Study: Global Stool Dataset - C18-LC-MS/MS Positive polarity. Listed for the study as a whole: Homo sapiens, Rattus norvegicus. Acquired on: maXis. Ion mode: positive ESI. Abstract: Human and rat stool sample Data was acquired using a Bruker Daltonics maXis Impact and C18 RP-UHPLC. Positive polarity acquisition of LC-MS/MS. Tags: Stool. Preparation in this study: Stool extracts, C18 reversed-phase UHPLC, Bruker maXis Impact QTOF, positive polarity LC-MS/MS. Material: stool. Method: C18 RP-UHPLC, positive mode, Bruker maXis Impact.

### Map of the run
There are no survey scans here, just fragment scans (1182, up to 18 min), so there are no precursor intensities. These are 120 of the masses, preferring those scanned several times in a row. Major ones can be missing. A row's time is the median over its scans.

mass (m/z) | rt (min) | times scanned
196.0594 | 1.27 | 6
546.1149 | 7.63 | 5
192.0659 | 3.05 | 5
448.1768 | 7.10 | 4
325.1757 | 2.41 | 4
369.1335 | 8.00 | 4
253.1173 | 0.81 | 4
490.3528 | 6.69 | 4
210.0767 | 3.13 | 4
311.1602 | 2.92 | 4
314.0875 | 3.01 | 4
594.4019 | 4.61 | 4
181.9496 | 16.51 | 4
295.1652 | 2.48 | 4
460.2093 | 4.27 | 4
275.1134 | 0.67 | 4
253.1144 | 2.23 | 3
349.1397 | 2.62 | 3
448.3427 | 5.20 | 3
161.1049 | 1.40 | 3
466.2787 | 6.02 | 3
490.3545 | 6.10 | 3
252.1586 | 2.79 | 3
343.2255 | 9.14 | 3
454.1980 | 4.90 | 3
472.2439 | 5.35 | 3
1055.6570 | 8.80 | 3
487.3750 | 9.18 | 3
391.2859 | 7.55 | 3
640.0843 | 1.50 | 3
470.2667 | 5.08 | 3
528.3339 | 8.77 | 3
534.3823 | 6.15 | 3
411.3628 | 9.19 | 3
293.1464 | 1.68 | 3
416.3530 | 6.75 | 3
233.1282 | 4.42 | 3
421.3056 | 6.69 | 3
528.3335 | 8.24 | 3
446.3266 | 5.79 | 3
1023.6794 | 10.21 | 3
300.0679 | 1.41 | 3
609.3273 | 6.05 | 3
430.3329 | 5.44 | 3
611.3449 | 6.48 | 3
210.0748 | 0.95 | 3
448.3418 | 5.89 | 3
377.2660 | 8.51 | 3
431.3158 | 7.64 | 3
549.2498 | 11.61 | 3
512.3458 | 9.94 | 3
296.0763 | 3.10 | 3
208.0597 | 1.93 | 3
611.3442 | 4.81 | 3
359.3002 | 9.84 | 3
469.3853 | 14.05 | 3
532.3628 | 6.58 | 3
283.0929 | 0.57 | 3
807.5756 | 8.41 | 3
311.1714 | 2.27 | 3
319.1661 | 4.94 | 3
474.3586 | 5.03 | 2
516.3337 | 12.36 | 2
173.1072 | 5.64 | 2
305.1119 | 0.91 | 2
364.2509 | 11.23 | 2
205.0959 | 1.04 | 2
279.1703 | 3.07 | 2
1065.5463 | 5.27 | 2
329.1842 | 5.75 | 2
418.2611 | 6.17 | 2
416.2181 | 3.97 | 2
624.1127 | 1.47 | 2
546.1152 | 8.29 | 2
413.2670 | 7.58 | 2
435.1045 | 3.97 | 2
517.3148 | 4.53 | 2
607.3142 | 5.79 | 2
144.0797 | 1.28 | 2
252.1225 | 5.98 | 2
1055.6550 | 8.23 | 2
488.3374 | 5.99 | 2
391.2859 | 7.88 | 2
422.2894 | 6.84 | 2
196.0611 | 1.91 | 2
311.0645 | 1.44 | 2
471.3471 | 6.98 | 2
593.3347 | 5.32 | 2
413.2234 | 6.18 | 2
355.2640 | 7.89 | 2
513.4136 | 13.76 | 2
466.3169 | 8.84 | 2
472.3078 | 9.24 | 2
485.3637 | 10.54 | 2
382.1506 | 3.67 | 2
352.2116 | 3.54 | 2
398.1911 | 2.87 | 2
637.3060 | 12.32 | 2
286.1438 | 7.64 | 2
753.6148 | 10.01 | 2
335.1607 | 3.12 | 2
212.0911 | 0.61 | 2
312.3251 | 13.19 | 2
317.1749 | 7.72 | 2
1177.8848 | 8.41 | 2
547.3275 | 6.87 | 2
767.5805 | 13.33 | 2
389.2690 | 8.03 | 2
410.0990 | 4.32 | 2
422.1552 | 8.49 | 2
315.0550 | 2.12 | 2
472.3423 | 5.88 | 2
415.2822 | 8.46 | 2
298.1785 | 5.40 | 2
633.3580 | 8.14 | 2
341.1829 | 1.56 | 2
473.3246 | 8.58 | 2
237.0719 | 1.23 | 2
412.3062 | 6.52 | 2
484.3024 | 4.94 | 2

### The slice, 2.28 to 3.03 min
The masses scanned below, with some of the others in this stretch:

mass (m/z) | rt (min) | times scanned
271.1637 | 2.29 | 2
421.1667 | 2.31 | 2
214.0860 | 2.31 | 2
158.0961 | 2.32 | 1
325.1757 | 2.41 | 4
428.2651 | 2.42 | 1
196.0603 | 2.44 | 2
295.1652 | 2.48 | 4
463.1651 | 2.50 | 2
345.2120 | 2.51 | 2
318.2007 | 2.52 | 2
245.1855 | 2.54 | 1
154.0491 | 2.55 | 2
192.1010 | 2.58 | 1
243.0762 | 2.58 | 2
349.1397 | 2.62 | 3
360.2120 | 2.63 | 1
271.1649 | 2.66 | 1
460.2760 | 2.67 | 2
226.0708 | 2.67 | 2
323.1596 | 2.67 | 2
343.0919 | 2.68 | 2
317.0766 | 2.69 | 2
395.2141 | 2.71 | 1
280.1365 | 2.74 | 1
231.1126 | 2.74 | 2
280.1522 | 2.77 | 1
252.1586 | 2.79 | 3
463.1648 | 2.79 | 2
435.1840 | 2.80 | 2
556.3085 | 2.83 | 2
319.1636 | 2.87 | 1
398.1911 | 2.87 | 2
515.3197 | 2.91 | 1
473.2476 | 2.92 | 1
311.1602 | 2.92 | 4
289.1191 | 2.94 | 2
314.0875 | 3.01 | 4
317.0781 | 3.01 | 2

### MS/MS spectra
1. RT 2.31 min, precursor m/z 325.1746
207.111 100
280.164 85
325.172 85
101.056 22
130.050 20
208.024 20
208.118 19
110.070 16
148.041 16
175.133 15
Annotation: Low-mass fragments fit 130.050 C5H8NO3+.

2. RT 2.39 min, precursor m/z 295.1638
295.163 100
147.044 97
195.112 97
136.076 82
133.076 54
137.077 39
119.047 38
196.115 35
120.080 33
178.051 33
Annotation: Tentatively Ile-Tyr, CCC(C)C(N)C(=O)NC(Cc1ccc(O)cc1)C(=O)O or a related isomer (C15H22N2O4, [M+H]+).

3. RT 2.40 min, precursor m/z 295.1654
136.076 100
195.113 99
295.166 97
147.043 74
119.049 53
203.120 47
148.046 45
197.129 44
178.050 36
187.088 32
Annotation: Ion C15H23N2O4+, likely [M+H]+ of C15H22N2O4; structure open. (p = 0.87). Likely class: Carboxylic acids and derivatives. A better scan would help confirm this.
Peak assignments: 295.166 C15H23N2O4+ precursor; 197.129 C10H17N2O2+ (loss of C5H6O2); 195.113 C10H15N2O2+ (loss of C5H8O2); 178.050 C9H8NO3+ (loss of C6H15NO); 147.043 C9H7O2+ (loss of C6H16N2O2); 136.076 C8H10NO+ (loss of C7H13NO3); 119.049 C8H7O+ (loss of C7H16N2O3)

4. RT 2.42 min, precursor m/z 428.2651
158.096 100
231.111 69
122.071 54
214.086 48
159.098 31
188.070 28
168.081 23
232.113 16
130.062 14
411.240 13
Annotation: Precursor loses NH3 to 411.240. Low-mass fragments fit 158.096 C11H12N+.

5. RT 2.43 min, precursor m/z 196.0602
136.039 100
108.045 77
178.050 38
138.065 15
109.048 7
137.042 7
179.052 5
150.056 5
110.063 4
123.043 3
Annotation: Formula C9H9NO4, ion [M+H]+. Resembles N-Acetyl Mesalazine (CC(=O)Nc1ccc(O)c(C(=O)O)c1) but not peak for peak; possibly an isomer.
Peak assignments: 178.050 C9H8NO3+ (loss of H2O); 150.056 C8H8NO2+ (loss of CH2O2); 136.039 C7H6NO2+ (loss of C2H4O2); 108.045 C6H6NO+ (loss of C3H4O3)

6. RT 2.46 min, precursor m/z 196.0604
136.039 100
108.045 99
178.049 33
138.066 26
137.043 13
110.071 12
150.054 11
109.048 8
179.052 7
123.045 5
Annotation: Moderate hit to N-Acetyl Mesalazine, c1(NC(C)=O)ccc(O)c(C(=O)O)c1; C9H9NO4 as [M+H]+. The formula is firmer than the structure. Class: Benzenoids > Benzene and substituted derivatives.
Peak assignments: 178.049 C9H8NO3+ (loss of H2O); 150.054 C8H8NO2+ (loss of CH2O2); 136.039 C7H6NO2+ (loss of C2H4O2); 108.045 C6H6NO+ (loss of C3H4O3)

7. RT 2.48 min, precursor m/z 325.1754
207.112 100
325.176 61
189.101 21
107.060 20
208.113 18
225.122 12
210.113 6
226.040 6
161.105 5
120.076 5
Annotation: Ion formula probably C16H25N2O5+. (p = 0.84).
Peak assignments: 325.176 C16H25N2O5+ precursor; 225.122 C11H17N2O3+ (loss of C5H8O2); 210.113 C11H16NO3+ (loss of C5H9NO2); 207.112 C11H15N2O2+ (loss of C5H10O3); 189.101 C11H13N2O+ (loss of C5H12O4); 107.060 C6H7N2+

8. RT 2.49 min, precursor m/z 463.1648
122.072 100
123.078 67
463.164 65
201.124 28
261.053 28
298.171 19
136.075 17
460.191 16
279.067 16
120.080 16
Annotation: Formula only (level 4): C19H20F2N8O4, [M+H]+.

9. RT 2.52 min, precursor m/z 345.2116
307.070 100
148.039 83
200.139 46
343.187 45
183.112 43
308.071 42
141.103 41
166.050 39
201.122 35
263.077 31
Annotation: Composition C15H29N4O5+; not identified further. A better scan would help confirm this.

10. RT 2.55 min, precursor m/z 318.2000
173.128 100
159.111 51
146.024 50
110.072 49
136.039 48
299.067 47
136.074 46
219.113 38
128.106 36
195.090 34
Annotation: Ion formula probably C14H28N3O5+. A better scan would help confirm this. (p = 0.75).
Possible structures for C14H27N3O5 [M+H]+ (probability): Ser-Leu-Val, CC(C)CC(NC(=O)C(N)CO)C(=O)NC(C(=O)O)C(C)C: 0.14; Leu-Ser-Val, CC(C)CC(N)C(=O)NC(CO)C(=O)NC(C(=O)O)C(C)C: 0.07; Ser-Ile-Val, CCC(C)C(NC(=O)C(N)CO)C(=O)NC(C(=O)O)C(C)C: 0.05; something else: 0.74
Peak assignments: 219.113 C12H15N2O2+; 173.128 C8H17N2O2+ (loss of C6H11NO3); 136.039 C7H6NO2+; 128.106 C7H14NO+ (loss of C7H14N2O4)

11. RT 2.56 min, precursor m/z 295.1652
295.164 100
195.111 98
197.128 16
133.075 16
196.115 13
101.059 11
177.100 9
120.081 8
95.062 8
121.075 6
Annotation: Composition C15H23N2O4+; not identified further. (p = 0.99).
Peak assignments: 295.164 C15H23N2O4+ precursor; 197.128 C10H17N2O2+ (loss of C5H6O2); 195.111 C10H15N2O2+ (loss of C5H8O2); 133.075 C8H9N2+ (loss of C7H14O4); 121.075 C7H9N2+ (loss of C8H14O4); 120.081 C8H10N+ (loss of C7H13NO4); 101.059 C5H9O2+ (loss of C10H14N2O2)

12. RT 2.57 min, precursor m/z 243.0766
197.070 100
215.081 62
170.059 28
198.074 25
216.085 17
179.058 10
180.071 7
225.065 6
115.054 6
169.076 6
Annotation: Ion C13H11N2O3+, likely [M+H]+ of C13H10N2O3; structure open. (p = 0.96).
Possible structures for C13H10N2O3 [M+H]+ (probability): Cc1nc(C(=O)O)cc2c1[nH]c1ccc(O)cc12 (in silico): 0.08; 5-(6-hydroxy-1H-indol-3-yl)-1H-pyrrole-2-carboxylic acid, O=C(O)c1ccc(-c2c[nH]c3cc(O)ccc23)[nH]1: 0.04; Cc1nc(C(=O)O)cc2c1[nH]c1cc(O)ccc12 (in silico): 0.03; 5-(4-hydroxy-1H-indol-3-yl)-1H-pyrrole-2-carboxylic acid, O=C(O)c1ccc(-c2c[nH]c3cccc(O)c23)[nH]1: 0.03; something else: 0.82
Peak assignments: 225.065 C13H9N2O2+ (loss of H2O); 215.081 C12H11N2O2+ (loss of CO); 197.070 C12H9N2O+ (loss of CH2O2); 170.059 C11H8NO+ (loss of C2H3NO2); 169.076 C11H9N2+ (loss of C2H2O3); 115.054 C9H7+ (loss of C4H4N2O3)

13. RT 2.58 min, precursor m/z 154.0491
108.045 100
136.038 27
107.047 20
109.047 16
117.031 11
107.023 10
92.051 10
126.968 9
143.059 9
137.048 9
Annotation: Ion C7H8NO3+, likely [M+H]+ of C7H7NO3; structure open. (p = 0.89).
Peak assignments: 136.038 C7H6NO2+ (loss of H2O); 108.045 C6H6NO+ (loss of CH2O2)

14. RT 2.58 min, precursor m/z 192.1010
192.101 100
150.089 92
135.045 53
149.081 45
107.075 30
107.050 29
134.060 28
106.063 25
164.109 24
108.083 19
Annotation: Ion formula probably C11H14NO2+. Some main peaks are unassigned, so the spectrum may be mixed.

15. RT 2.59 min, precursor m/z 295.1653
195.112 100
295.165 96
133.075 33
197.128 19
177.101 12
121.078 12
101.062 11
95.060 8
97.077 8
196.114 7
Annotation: Composition C15H23N2O4+; not identified further. (p = 0.99).
Peak assignments: 295.165 C15H23N2O4+ precursor; 197.128 C10H17N2O2+ (loss of C5H6O2); 195.112 C10H15N2O2+ (loss of C5H8O2); 177.101 C10H13N2O+ (loss of C5H10O3); 133.075 C8H9N2+ (loss of C7H14O4); 97.077 C5H9N2+ (loss of C10H14O4); 95.060 C5H7N2+

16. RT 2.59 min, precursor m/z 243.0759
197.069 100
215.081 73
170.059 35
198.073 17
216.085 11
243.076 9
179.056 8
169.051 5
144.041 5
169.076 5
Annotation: Ion C13H11N2O3+, likely [M+H]+ of C13H10N2O3; structure open. (p = 0.97).
Possible structures for C13H10N2O3 [M+H]+ (probability): Cc1nc(C(=O)O)cc2c1[nH]c1ccc(O)cc12 (in silico): 0.08; 5-(6-hydroxy-1H-indol-3-yl)-1H-pyrrole-2-carboxylic acid, O=C(O)c1ccc(-c2c[nH]c3cc(O)ccc23)[nH]1: 0.04; Cc1nc(C(=O)O)cc2c1[nH]c1cc(O)ccc12 (in silico): 0.03; 5-(4-hydroxy-1H-indol-3-yl)-1H-pyrrole-2-carboxylic acid, O=C(O)c1ccc(-c2c[nH]c3cccc(O)c23)[nH]1: 0.03; something else: 0.82
Peak assignments: 243.076 C13H11N2O3+ precursor; 215.081 C12H11N2O2+ (loss of CO); 197.069 C12H9N2O+ (loss of CH2O2); 170.059 C11H8NO+ (loss of C2H3NO2); 169.076 C11H9N2+ (loss of C2H2O3)

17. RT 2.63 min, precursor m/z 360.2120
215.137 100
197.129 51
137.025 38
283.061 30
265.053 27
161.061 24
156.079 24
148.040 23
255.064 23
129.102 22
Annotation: Ion formula probably C16H30N3O6+. A better scan would help confirm this. (p = 0.78).
Possible structures for C16H29N3O6 [M+H]+ (probability): Leu-Glu-Val, CC(C)CC(N)C(=O)NC(CCC(=O)O)C(=O)NC(C(=O)O)C(C)C: 0.09; Glu-Ile-Val, CCC(C)C(NC(=O)C(N)CCC(=O)O)C(=O)NC(C(=O)O)C(C)C: 0.04; Ile-Glu-Val, CCC(C)C(N)C(=O)NC(CCC(=O)O)C(=O)NC(C(=O)O)C(C)C: 0.03; Glu-Leu-Val, CC(C)CC(NC(=O)C(N)CCC(=O)O)C(=O)NC(C(=O)O)C(C)C: 0.03; something else: 0.81
Peak assignments: 215.137 C10H19N2O3+ (loss of C6H11NO3); 197.129 C10H17N2O2+ (loss of C6H13NO4); 148.040 C8H6NO2+; 129.102 C6H13N2O+

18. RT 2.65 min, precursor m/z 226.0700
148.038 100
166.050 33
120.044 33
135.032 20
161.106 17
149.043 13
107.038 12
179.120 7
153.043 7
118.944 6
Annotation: Ion C10H12NO5+, likely [M+H]+ of C10H11NO5; structure open. (p = 0.94).
Possible structures for C10H11NO5 [M+H]+ (probability): O=C(O)CCNc1cc(C(=O)O)ccc1O (in silico): 0.17; something else: 0.83
Peak assignments: 166.050 C8H8NO3+ (loss of C2H4O2); 148.038 C8H6NO2+ (loss of C2H6O3); 120.044 C7H6NO+ (loss of C3H6O4)

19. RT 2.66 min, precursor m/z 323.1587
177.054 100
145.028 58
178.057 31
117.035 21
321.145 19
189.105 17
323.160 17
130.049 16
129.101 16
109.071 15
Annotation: Ion formula probably C16H23N2O5+. (p = 0.58).
Peak assignments: 323.160 C16H23N2O5+ precursor; 177.054 C10H9O3+ (loss of C6H14N2O2); 145.028 C9H5O2+ (loss of C7H18N2O3); 130.049 C5H8NO3+ (loss of C11H15NO2); 129.101 C6H13N2O+ (loss of C10H10O4)

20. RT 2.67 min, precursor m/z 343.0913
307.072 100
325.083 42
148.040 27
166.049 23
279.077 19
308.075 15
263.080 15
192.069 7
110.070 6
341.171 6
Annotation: Ion C17H15N2O6+, likely [M+H]+ of C17H14N2O6; structure open. (p = 0.84).
Peak assignments: 325.083 C17H13N2O5+ (loss of H2O); 307.072 C17H11N2O4+ (loss of 2 H2O); 279.077 C16H11N2O3+ (loss of CH2O2 + H2O); 263.080 C16H11N2O2+ (loss of CH4O4); 166.049 C8H8NO3+ (loss of C9H7NO3); 148.040 C8H6NO2+ (loss of C9H9NO4)

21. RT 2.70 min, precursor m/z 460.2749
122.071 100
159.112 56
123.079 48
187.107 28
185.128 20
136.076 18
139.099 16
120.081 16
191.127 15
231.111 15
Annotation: Low-mass fragments fit 136.076 C8H10NO+, 120.081 C8H10N+. Often a marker: 136.076 (tyrosine immonium), 120.081 (phenylalanine immonium); isomers are possible.

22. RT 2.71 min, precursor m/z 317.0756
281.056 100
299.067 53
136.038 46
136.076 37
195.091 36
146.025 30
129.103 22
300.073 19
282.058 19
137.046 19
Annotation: Ion C15H13N2O6+, likely [M+H]+ of C15H12N2O6; structure open. (p = 0.87).
Peak assignments: 299.067 C15H11N2O5+ (loss of H2O); 281.056 C15H9N2O4+ (loss of 2 H2O); 195.091 C13H11N2+ (loss of C2H2O6); 136.038 C7H6NO2+ (loss of C8H7NO4)

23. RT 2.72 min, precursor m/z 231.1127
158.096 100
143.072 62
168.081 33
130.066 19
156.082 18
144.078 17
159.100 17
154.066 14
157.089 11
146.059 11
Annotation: Formula C13H14N2O2, ion [M+H]+. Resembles Tetrahydroharman-3-carboxylic acid (CC1NC(C(=O)O)Cc2c1[nH]c1ccccc21) but not peak for peak; possibly an isomer. Compound class: Alkaloids and derivatives / Harmala alkaloids.
Peak assignments: 168.081 C12H10N+ (loss of CH5NO2); 158.096 C11H12N+ (loss of C2H3NO2); 156.082 C11H10N+ (loss of C2H5NO2); 154.066 C11H8N+ (loss of C2H7NO2); 146.059 C9H8NO+ (loss of C4H7NO); 130.066 C9H8N+ (loss of C4H7NO2)

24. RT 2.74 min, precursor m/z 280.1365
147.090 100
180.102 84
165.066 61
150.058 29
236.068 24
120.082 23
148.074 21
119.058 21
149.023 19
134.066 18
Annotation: Low-mass fragments fit 120.082 C8H10N+. Often a marker: 120.082 (phenylalanine immonium); isomers are possible.

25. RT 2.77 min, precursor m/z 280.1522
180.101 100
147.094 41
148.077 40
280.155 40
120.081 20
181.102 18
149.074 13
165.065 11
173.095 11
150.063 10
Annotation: Ion formula probably C15H22NO4+. A better scan would help confirm this.

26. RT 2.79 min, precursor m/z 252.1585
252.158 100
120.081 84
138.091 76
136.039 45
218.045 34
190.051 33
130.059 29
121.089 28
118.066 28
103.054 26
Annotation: Ion formula probably C14H22NO3+. Some main peaks are unassigned, so the spectrum may be mixed.

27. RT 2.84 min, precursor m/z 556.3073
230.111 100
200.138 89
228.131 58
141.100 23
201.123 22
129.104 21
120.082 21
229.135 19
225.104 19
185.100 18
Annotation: Ion C24H42N7O8+, likely [M+H]+ of C24H41N7O8; structure open. A better scan would help confirm this. (p = 0.89).
Possible structures for C24H41N7O8 [M+H]+ (probability): CCC(C)C(NC(=O)C(N)CC(N)=O)C(=O)NC(C(=O)N1CCCC1C(=O)NC(CC(N)=O)C(=O)O)C(C)C (in silico): 0.11; CC(C)CC(NC(=O)C(N)CC(N)=O)C(=O)NC(C(=O)N1CCCC1C(=O)NC(CC(N)=O)C(=O)O)C(C)C (in silico): 0.04; CC(NC(=O)CN)C(=O)NC(C(=O)NC(C(=O)N1CCCC1C(=O)NC(CC(N)=O)C(=O)O)C(C)C)C(C)C: 0.03; something else: 0.82
Peak assignments: 228.131 C5H18N5O5+; 201.123 C9H17N2O3+; 200.138 C9H18N3O2+

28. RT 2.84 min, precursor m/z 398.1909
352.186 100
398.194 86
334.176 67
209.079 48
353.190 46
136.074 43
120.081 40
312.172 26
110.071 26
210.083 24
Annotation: Precursor loses CH2O2 to 352.186, CH2O2 + H2O to 334.176. Low-mass fragments fit 120.081 C8H10N+. Often a marker: 120.081 (phenylalanine immonium); isomers are possible.

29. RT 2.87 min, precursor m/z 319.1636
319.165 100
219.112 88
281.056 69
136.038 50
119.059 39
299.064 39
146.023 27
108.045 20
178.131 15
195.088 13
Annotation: Low-mass fragments fit 108.045 C6H6NO+.

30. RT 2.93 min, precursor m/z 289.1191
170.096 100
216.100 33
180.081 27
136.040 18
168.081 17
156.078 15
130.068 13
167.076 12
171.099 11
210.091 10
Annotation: Ion C15H17N2O4+, likely [M+H]+ of C15H16N2O4; structure open. (p = 0.93).
Possible structures for C15H16N2O4 [M+H]+ (probability): O=C(O)CCC1NC(C(=O)O)Cc2c1[nH]c1ccccc21: 0.49; O=C(O)CCC1(C(=O)O)NCCc2c1[nH]c1ccccc21: 0.09; something else: 0.42
Peak assignments: 216.100 C13H14NO2+ (loss of C2H3NO2); 210.091 C14H12NO+ (loss of CH5NO3); 180.081 C13H10N+ (loss of C2H7NO4); 170.096 C12H12N+ (loss of C3H5NO4); 168.081 C12H10N+ (loss of C3H7NO4); 136.040 C7H6NO2+ (loss of C8H11NO2)

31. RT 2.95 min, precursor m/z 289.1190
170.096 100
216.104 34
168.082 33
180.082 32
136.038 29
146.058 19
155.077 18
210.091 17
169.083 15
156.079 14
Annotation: Ion C15H17N2O4+, likely [M+H]+ of C15H16N2O4; structure open. (p = 0.82).
Possible structures for C15H16N2O4 [M+H]+ (probability): O=C(O)CCC1NC(C(=O)O)Cc2c1[nH]c1ccccc21: 0.21; something else: 0.79
Peak assignments: 210.091 C14H12NO+ (loss of CH5NO3); 180.082 C13H10N+ (loss of C2H7NO4); 170.096 C12H12N+ (loss of C3H5NO4); 156.079 C11H10N+ (loss of C4H7NO4); 136.038 C7H6NO2+ (loss of C8H11NO2)

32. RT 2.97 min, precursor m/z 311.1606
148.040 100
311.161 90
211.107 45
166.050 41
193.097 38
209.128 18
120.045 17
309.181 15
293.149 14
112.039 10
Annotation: Ion formula probably C15H23N2O5+. (p = 0.64).
Peak assignments: 311.161 C15H23N2O5+ precursor; 293.149 C15H21N2O4+ (loss of H2O); 211.107 C10H15N2O3+ (loss of C5H8O2); 209.128 C11H17N2O2+ (loss of C4H6O3); 193.097 C10H13N2O2+ (loss of C5H10O3); 166.050 C8H8NO3+ (loss of C7H15NO2); 148.040 C8H6NO2+ (loss of C7H17NO3); 120.045 C7H6NO+ (loss of C8H17NO4); 112.039 C5H6NO2+ (loss of C10H17NO3)

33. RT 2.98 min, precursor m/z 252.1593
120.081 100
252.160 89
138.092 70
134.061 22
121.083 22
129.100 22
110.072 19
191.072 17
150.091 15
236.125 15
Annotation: Ion C14H22NO3+, likely [M+H]+ of C14H21NO3; structure open. (p = 0.81).
Peak assignments: 252.160 C14H22NO3+ precursor; 150.091 C9H12NO+ (loss of C5H10O2); 138.092 C8H12NO+ (loss of C6H10O2); 134.061 C8H8NO+ (loss of C6H14O2); 120.081 C8H10N+ (loss of C6H12O3)

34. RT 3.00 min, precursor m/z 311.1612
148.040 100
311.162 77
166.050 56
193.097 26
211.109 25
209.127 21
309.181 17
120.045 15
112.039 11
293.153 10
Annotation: Ion formula probably C15H23N2O5+. (p = 0.64).
Peak assignments: 311.162 C15H23N2O5+ precursor; 211.109 C10H15N2O3+ (loss of C5H8O2); 209.127 C11H17N2O2+ (loss of C4H6O3); 193.097 C10H13N2O2+ (loss of C5H10O3); 166.050 C8H8NO3+ (loss of C7H15NO2); 148.040 C8H6NO2+ (loss of C7H17NO3); 120.045 C7H6NO+ (loss of C8H17NO4); 112.039 C5H6NO2+ (loss of C10H17NO3)

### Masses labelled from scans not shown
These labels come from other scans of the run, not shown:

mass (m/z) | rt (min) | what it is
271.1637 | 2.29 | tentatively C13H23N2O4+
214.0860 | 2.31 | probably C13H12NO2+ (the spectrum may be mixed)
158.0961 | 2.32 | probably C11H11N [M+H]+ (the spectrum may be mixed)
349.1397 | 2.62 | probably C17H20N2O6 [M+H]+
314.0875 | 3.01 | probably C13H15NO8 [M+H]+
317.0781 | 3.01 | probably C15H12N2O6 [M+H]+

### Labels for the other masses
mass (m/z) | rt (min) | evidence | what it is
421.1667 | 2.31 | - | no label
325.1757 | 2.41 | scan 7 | tentatively C16H25N2O5+
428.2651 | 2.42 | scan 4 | no label
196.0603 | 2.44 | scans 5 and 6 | tentatively N-Acetyl Mesalazine or an isomer, C9H9NO4 [M+H]+
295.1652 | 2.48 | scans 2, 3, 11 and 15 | tentatively Ile-Tyr or an isomer, C15H22N2O4 [M+H]+
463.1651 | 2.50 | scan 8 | probably C19H20F2N8O4 [M+H]+
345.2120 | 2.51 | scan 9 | probably C15H29N4O5+
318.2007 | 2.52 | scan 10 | tentatively C14H28N3O5+
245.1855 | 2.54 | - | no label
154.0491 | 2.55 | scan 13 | probably C7H7NO3 [M+H]+
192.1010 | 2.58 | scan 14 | tentatively C11H14NO2+ (the spectrum may be mixed)
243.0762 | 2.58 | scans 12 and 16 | probably C13H10N2O3 [M+H]+
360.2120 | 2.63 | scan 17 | tentatively C16H30N3O6+
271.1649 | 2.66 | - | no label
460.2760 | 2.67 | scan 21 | no label
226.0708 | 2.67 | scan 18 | probably C10H11NO5 [M+H]+
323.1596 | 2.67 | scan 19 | tentatively C16H23N2O5+
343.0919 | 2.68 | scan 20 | probably C17H14N2O6 [M+H]+
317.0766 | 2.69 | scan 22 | probably C15H12N2O6 [M+H]+
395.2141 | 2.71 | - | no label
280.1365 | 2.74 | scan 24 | no label
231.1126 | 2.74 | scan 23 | tentatively Tetrahydroharman-3-carboxylic acid or an isomer, C13H14N2O2 [M+H]+
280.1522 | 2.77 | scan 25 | tentatively C15H22NO4+
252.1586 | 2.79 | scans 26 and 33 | probably C14H21NO3 [M+H]+
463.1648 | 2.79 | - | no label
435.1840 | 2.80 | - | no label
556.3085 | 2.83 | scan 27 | probably C24H41N7O8 [M+H]+
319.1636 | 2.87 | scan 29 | no label
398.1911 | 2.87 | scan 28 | no label
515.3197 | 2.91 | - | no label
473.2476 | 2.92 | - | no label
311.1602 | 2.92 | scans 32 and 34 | tentatively C15H23N2O5+
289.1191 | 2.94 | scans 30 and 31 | probably C15H16N2O4 [M+H]+